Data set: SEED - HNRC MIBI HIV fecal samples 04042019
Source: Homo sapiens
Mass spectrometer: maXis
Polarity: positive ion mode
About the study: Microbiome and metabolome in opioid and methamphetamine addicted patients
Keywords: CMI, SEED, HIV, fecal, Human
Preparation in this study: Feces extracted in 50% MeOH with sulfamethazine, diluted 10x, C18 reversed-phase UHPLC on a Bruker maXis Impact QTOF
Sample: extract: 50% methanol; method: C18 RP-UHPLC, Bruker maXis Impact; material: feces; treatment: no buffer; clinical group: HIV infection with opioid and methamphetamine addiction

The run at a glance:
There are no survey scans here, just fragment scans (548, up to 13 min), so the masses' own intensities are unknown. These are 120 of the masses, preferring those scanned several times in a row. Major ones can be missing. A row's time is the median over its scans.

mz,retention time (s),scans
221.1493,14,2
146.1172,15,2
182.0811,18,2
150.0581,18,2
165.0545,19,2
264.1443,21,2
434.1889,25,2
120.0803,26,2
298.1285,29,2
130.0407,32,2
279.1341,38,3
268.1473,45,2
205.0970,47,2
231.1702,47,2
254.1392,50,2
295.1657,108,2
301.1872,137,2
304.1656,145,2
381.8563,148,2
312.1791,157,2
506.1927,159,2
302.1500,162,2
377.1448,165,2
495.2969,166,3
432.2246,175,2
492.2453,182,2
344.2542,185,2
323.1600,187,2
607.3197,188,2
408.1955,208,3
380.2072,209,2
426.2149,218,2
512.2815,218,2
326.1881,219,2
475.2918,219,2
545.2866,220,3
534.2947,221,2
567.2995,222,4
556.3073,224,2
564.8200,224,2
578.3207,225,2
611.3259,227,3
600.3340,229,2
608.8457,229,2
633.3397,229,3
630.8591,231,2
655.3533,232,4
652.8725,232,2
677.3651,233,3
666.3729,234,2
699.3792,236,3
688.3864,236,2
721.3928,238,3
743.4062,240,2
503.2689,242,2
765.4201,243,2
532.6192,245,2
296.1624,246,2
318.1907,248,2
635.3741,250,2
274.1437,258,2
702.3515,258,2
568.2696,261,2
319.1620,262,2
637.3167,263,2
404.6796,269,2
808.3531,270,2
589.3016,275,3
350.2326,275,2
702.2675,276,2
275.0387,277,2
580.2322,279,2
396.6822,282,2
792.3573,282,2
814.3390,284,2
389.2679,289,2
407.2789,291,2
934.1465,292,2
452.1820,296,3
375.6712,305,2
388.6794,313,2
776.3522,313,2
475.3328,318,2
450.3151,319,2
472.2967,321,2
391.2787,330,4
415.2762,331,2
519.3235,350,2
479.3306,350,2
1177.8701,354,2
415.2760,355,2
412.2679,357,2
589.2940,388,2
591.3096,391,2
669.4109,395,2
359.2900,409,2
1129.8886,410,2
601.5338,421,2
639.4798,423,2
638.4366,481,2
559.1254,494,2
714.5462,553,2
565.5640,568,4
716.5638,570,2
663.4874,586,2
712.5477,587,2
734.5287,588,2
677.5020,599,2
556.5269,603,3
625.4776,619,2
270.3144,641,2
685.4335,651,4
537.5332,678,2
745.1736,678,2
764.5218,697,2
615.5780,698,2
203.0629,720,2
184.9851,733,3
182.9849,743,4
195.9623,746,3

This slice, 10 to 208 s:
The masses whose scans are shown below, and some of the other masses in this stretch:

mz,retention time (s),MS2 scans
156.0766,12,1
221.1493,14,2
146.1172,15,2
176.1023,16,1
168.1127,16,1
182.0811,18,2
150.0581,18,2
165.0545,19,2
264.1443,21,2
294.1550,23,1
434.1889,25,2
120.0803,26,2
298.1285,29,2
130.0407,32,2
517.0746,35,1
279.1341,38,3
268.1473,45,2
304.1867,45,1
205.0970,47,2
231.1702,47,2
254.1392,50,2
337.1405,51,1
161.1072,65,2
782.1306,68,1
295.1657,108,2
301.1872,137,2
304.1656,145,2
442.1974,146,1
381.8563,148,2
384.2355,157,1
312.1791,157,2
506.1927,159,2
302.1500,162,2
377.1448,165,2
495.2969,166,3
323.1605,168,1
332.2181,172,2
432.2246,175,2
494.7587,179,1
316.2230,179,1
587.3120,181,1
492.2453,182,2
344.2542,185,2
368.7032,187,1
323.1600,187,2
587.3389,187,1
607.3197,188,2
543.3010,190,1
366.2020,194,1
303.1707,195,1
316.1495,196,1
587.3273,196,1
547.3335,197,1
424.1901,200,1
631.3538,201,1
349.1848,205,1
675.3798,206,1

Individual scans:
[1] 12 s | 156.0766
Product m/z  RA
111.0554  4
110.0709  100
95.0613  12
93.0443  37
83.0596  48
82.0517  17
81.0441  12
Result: Assigned product ions: 110.0709 C5H8N3+, 93.0443 C5H5N2+, 83.0596 C4H7N2+. histidine, C6H9N3O2, [M+H]+, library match (level 2). SMILES NC(Cc1cnc[nH]1)C(=O)O. Belongs to Carboxylic acids and derivatives.

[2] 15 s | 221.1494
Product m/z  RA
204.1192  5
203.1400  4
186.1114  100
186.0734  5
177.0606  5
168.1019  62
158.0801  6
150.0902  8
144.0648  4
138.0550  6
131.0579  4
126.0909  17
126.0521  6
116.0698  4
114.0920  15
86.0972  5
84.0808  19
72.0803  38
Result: Assigned product ions: 186.1114 C9H16NO3+, 168.1019 C9H14NO2+, 126.0909 C7H12NO+, 114.0920 C6H12NO+, 84.0808 C5H10N+, 72.0803 C4H10N+. C9H21N2O4+; most likely C9H20N2O4 as [M+H]+. No structure assigned. Estimated probability 0.92.
Possible structures for C9H20N2O4 [M+H]+ (probability):
  NCCCCNCC(=O)C(O)C(O)CO (in silico): 0.18
  something else: 0.82

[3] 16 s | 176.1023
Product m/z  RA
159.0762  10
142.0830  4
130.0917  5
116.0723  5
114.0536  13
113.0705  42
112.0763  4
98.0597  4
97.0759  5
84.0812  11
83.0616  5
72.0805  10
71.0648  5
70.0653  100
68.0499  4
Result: Fragment formulas: 159.0762 C6H11N2O3+, 114.0536 C5H8NO2+, 113.0705 C5H9N2O+, 70.0653 C4H8N+. C6H13N3O3, [M+H]+: Citrulline or an isomer (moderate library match). N=C(O)NCCCC(N)C(=O)O

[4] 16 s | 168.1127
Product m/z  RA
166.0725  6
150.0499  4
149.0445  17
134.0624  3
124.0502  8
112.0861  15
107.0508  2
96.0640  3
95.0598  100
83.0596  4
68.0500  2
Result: Assigned ions: 124.0502 C5H6N3O+, 112.0861 C5H10N3+, 95.0598 C5H7N2+. C8H14N3O+; most likely C8H13N3O as [M+H]+. No structure assigned. Estimated probability 0.97.

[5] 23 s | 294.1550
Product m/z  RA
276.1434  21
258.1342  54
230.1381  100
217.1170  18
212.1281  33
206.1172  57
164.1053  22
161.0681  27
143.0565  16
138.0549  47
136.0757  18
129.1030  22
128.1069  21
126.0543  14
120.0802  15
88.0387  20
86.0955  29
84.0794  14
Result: Fragment formulas: 258.1342 C12H20NO5+, 230.1381 C11H20NO4+, 138.0549 C7H8NO2+. C12H24NO7+; most likely C12H23NO7 as [M+H]+. No structure assigned. Estimated probability 0.95.
Possible structures for C12H23NO7 [M+H]+ (probability):
  CC(C)CC(NC(C=O)C(O)C(O)C(O)CO)C(=O)O: 0.42
  CC(C)CC(NCC(=O)C(O)C(O)C(O)CO)C(=O)O: 0.06
  something else: 0.52

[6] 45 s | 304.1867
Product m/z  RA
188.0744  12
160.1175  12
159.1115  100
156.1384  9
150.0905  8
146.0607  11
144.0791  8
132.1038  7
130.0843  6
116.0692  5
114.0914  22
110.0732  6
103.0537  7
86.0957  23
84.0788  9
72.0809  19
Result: Peaks explained: 159.1115 C7H15N2O2+, 86.0957 C5H12N+. C13H26N3O5+; most likely C13H25N3O5 as [M+H]+. No structure assigned. Estimated probability 0.92.

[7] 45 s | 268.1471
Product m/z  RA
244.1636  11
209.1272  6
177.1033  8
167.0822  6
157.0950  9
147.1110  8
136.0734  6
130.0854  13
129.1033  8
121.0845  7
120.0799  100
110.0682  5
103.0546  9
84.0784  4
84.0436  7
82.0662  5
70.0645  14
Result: Small ions: 147.1110 C6H15N2O2+, 103.0546 C8H7+, 70.0645 C4H8N+.

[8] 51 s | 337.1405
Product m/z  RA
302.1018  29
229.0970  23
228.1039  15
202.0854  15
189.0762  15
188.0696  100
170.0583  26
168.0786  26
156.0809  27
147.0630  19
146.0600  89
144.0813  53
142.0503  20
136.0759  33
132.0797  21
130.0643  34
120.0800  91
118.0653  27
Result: Assigned ions: 188.0696 C11H10NO2+, 146.0600 C9H8NO+, 144.0813 C10H10N+, 136.0759 C8H10NO+, 130.0643 C9H8N+, 120.0800 C8H10N+. C16H21N2O6+; most likely C16H20N2O6 as [M+H]+. No structure assigned. Estimated probability 0.95.
Possible structures for C16H20N2O6 [M+H]+ (probability):
  NC(Cc1cn(C2OCC(O)C(O)C2O)c2ccccc12)C(=O)O: 0.11
  NC(Cc1cn(C2OC(CO)C(O)C2O)c2ccccc12)C(=O)O (in silico): 0.09
  O=C(O)C1Cc2c([nH]c3ccccc23)C(C(O)C(O)C(O)CO)N1: 0.08
  NC(Cc1c(C2OCC(O)C(O)C2O)[nH]c2ccccc12)C(=O)O: 0.07
  something else: 0.65

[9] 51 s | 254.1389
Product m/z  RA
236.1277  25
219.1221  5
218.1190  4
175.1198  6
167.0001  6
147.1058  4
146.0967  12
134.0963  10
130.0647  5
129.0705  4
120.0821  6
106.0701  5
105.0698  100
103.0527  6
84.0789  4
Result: Fragment formulas: 236.1277 C13H18NO3+, 105.0698 C8H9+. C13H20NO4+; most likely C13H19NO4 as [M+H]+. No structure assigned. Estimated probability 0.93.

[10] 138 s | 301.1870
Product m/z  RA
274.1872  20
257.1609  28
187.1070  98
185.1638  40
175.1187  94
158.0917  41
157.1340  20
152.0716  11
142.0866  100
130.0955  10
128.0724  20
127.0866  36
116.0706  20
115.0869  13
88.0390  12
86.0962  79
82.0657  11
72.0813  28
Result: Assigned product ions: 187.1070 C8H15N2O3+, 142.0866 C7H12NO2+. Ion formula probably C13H25N4O4+. Estimated probability 0.54.

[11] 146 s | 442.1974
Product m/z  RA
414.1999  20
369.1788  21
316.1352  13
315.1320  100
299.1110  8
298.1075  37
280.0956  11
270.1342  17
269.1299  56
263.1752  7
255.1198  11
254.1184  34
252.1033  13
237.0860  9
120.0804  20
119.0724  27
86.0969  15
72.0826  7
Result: Peaks explained: 315.1320 C17H19N2O4+, 298.1075 C17H16NO4+, 269.1299 C21H17+. C23H28N3O6+; most likely C23H27N3O6 as [M+H]+. No structure assigned. Estimated probability 0.94. Likely class: Carboxylic acids and derivatives.
Possible structures for C23H27N3O6 [M+H]+ (probability):
  CC(C)C1NC(=O)C(N)Cc2ccc(O)c(c2)Oc2ccc(cc2)CC(C(=O)O)NC1=O (in silico): 0.17
  something else: 0.83

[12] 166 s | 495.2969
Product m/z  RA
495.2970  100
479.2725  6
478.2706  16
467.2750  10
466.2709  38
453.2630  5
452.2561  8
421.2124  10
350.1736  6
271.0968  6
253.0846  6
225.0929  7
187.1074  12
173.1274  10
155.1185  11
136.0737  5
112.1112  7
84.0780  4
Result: Assigned product ions: 478.2706 C28H36N3O4+, 466.2709 C27H36N3O4+, 187.1074 C8H15N2O3+, 155.1185 C8H15N2O+. C28H39N4O4+; most likely C28H38N4O4 as [M+H]+. No structure assigned. Estimated probability 0.91.
Possible structures for C28H38N4O4 [M+H]+ (probability):
  O=C1CC2NCCCNCCCCN(CCCN1)C(=O)CCc1ccc(O)c(c1)Oc1ccc2cc1 (in silico): 0.14
  O=C1CC2NCCCNCCCCN(CCCN1)C(=O)C(Cc1ccc(O)cc1)c1cc2ccc1O (in silico): 0.03
  something else: 0.83

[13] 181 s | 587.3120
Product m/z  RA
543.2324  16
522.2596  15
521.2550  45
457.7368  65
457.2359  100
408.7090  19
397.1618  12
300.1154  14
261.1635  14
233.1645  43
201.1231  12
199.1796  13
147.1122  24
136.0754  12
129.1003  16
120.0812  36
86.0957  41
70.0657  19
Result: Small ions: 120.0812 C8H10N+, 86.0957 C5H12N+, 70.0657 C4H8N+. Possible markers: 120.0812 (phenylalanine immonium), 86.0957 (leucine or isoleucine immonium), 70.0657 (proline immonium).

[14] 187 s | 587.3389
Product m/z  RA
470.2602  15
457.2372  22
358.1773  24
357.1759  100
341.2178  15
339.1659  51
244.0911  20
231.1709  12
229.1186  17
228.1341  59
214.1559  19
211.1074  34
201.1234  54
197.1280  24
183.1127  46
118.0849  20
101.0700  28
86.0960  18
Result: C26H47N6O9+; most likely C26H46N6O9 as [M+H]+. No structure assigned. Estimated probability 0.96. Likely class: Carboxylic acids and derivatives.

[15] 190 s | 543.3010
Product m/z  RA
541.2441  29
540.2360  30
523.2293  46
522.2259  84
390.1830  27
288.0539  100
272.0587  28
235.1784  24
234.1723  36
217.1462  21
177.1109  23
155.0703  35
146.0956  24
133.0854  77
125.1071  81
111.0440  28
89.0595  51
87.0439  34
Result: Small ions: 146.0956 C10H12N+, 125.1071 C7H13N2+, 89.0595 C4H9O2+, 87.0439 C4H7O2+. Possible markers: 89.0595 (polyethylene glycol unit).

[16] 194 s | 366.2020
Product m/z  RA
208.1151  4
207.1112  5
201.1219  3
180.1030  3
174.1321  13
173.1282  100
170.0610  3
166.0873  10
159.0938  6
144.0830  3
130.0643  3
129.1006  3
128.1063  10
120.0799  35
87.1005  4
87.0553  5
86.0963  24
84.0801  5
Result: Fragment formulas: 173.1282 C8H17N2O2+, 120.0799 C8H10N+. [M+H]+ of C18H27N3O5; a weak lead is Ser-Leu-Phe, CC(C)CC(NC(=O)C(N)CO)C(=O)NC(Cc1ccccc1)C(=O)O or something close to it. Estimated probability 0.53. Likely class: Polypeptides.
Possible structures for C18H27N3O5 [M+H]+ (probability):
  Ser-Leu-Phe, CC(C)CC(NC(=O)C(N)CO)C(=O)NC(Cc1ccccc1)C(=O)O: 0.26
  Ser-Ile-Phe, CCC(C)C(NC(=O)C(N)CO)C(=O)NC(Cc1ccccc1)C(=O)O: 0.07
  something else: 0.67

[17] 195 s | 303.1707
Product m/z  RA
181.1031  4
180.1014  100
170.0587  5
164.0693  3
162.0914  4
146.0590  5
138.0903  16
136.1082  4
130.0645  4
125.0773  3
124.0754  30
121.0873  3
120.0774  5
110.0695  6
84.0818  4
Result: Assigned product ions: 180.1014 C10H14NO2+, 170.0587 C11H8NO+, 138.0903 C8H12NO+, 124.0754 C7H10NO+. Ion formula probably C17H23N2O3+. Estimated probability 0.53.

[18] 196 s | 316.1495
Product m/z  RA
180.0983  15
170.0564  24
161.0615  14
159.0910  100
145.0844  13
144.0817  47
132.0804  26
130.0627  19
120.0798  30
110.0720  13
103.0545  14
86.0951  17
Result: Ion formula probably C16H23NNaO4+. Another ion of the same compound would help confirm this.

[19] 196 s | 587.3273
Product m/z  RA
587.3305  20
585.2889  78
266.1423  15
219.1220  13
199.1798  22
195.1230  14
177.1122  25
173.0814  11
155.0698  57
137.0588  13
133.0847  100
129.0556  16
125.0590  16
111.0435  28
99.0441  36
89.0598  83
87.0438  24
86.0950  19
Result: Small ions: 89.0598 C4H9O2+, 87.0438 C4H7O2+, 86.0950 C5H12N+. Possible markers: 89.0598 (polyethylene glycol unit), 86.0950 (leucine or isoleucine immonium).

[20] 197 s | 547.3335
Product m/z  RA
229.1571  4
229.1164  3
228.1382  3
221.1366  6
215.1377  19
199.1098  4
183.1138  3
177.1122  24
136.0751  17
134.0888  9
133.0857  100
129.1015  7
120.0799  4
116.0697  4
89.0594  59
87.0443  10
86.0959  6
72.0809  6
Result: Assigned product ions: 177.1122 C8H17O4+, 133.0857 C6H13O3+, 89.0594 C4H9O2+, 87.0443 C4H7O2+. Likely dodecaethylene glycol, OCCOCCOCCOCCOCCOCCOCCOCCOCCOCCOCCOCCO (C24H50O13, [M+H]+). Estimated probability 0.87. Likely class: Organooxygen compounds.
Possible structures for C24H50O13 [M+H]+ (probability):
  dodecaethylene glycol, OCCOCCOCCOCCOCCOCCOCCOCCOCCOCCOCCOCCO: 0.87
  something else: 0.13

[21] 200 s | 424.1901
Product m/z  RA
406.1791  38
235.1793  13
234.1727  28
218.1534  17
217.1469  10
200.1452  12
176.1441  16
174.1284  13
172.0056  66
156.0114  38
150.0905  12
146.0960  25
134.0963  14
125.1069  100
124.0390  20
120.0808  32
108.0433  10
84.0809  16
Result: Assigned ions: 406.1791 C20H28N3O4S+, 172.0056 C6H6NO3S+, 156.0114 C6H6NO2S+, 146.0960 C10H12N+, 125.1069 C7H13N2+, 120.0808 C8H10N+. C20H30N3O5S+; most likely C20H29N3O5S as [M+H]+. No structure assigned. Estimated probability 0.72. Likely class: Benzene and substituted derivatives.

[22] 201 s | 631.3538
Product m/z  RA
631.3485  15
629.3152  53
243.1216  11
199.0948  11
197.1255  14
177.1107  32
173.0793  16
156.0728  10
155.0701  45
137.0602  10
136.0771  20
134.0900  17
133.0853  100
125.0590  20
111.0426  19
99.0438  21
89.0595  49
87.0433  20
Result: Assigned product ions: 155.0701 C8H11O3+, 133.0853 C6H13O3+, 89.0595 C4H9O2+. C28H55O15+; most likely C28H54O15 as [M+H]+. No structure assigned. Estimated probability 0.73.
Possible structures for C28H54O15 [M+H]+ (probability):
  OCCOCCOCCOCCOCCOCCOC1COC2C(OCCOCCOCCOCCOCCO)COC12 (in silico): 0.05
  O=C(O)CCCCC(=O)OCCOCCOCCOCCOCCOCCOCCOCCOCCOCCOCCO: 0.04
  O=C(CCCCC(=O)OCCOCCOCCOCCOCCOCCO)OCCOCCOCCOCCOCCO (in silico): 0.03
  something else: 0.88

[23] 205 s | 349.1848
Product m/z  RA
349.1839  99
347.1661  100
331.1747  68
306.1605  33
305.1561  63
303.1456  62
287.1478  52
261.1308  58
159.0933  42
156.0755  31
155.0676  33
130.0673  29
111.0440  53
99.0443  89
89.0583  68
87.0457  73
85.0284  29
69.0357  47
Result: Mass differences fit H2O to 331.1747. Small ions: 89.0583 C4H9O2+, 85.0284 C4H5O2+. Possible markers: 89.0583 (polyethylene glycol unit).

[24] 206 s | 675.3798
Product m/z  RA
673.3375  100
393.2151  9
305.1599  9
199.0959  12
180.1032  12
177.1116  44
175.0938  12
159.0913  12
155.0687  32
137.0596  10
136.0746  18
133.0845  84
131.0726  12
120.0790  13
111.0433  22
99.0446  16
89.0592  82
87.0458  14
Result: Small ions: 99.0446 C5H7O2+, 89.0592 C4H9O2+. Possible markers: 89.0592 (polyethylene glycol unit).

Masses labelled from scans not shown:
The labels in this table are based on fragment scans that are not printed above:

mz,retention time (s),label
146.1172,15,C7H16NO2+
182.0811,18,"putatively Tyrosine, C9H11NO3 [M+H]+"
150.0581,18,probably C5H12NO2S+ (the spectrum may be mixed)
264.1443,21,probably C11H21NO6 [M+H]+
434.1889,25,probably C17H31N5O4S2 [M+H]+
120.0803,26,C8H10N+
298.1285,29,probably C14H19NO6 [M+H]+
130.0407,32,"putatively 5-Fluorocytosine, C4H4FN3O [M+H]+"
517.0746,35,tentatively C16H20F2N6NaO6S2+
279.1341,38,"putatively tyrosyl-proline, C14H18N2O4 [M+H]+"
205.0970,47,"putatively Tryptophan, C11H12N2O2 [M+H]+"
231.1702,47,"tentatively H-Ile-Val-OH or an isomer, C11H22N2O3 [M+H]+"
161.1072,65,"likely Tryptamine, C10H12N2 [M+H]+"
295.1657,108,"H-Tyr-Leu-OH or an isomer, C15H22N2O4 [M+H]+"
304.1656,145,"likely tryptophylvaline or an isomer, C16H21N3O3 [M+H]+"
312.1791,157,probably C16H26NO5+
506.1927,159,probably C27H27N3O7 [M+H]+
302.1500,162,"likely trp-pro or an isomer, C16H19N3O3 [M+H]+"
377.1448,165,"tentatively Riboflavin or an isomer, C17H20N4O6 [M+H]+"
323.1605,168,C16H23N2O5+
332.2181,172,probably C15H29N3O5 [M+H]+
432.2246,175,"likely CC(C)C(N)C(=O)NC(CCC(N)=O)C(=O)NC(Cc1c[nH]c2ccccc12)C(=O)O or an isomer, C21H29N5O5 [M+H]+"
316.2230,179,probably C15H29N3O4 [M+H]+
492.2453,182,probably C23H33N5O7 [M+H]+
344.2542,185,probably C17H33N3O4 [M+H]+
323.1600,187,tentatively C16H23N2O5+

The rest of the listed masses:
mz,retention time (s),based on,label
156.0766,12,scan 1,"putatively histidine, C6H9N3O2 [M+H]+"
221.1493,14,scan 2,probably C9H20N2O4 [M+H]+
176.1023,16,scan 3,"tentatively Citrulline or an isomer, C6H13N3O3 [M+H]+"
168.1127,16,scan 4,probably C8H13N3O [M+H]+
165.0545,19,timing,probably [M+H-NH3]+ of the molecule that gives 182.0811 (putatively Tyrosine)
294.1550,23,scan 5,probably C12H23NO7 [M+H]+
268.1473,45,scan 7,not assigned
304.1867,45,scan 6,probably C13H25N3O5 [M+H]+
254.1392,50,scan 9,probably C13H19NO4 [M+H]+
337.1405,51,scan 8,probably C16H20N2O6 [M+H]+
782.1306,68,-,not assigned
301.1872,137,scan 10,tentatively C13H25N4O4+
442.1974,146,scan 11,probably C23H27N3O6 [M+H]+
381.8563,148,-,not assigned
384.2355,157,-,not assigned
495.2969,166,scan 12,probably C28H38N4O4 [M+H]+
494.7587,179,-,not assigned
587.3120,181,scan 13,not assigned
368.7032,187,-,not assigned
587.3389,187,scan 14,probably C26H46N6O9 [M+H]+
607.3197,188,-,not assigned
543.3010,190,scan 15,not assigned
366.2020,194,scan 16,"tentatively Ser-Leu-Phe or an isomer, C18H27N3O5 [M+H]+"
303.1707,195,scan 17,tentatively C17H23N2O3+
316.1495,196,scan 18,tentatively C16H23NNaO4+
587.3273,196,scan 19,not assigned
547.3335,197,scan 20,"likely dodecaethylene glycol, C24H50O13 [M+H]+, usually a lab contaminant"
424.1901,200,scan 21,probably C20H29N3O5S [M+H]+
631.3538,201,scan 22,probably C28H54O15 [M+H]+
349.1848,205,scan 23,not assigned
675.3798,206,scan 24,not assigned

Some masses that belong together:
- At 18 s, 2 masses probably come from one molecule, putatively Tyrosine (C9H11NO3): 182.0811 [M+H]+ and 165.0545 [M+H-NH3]+.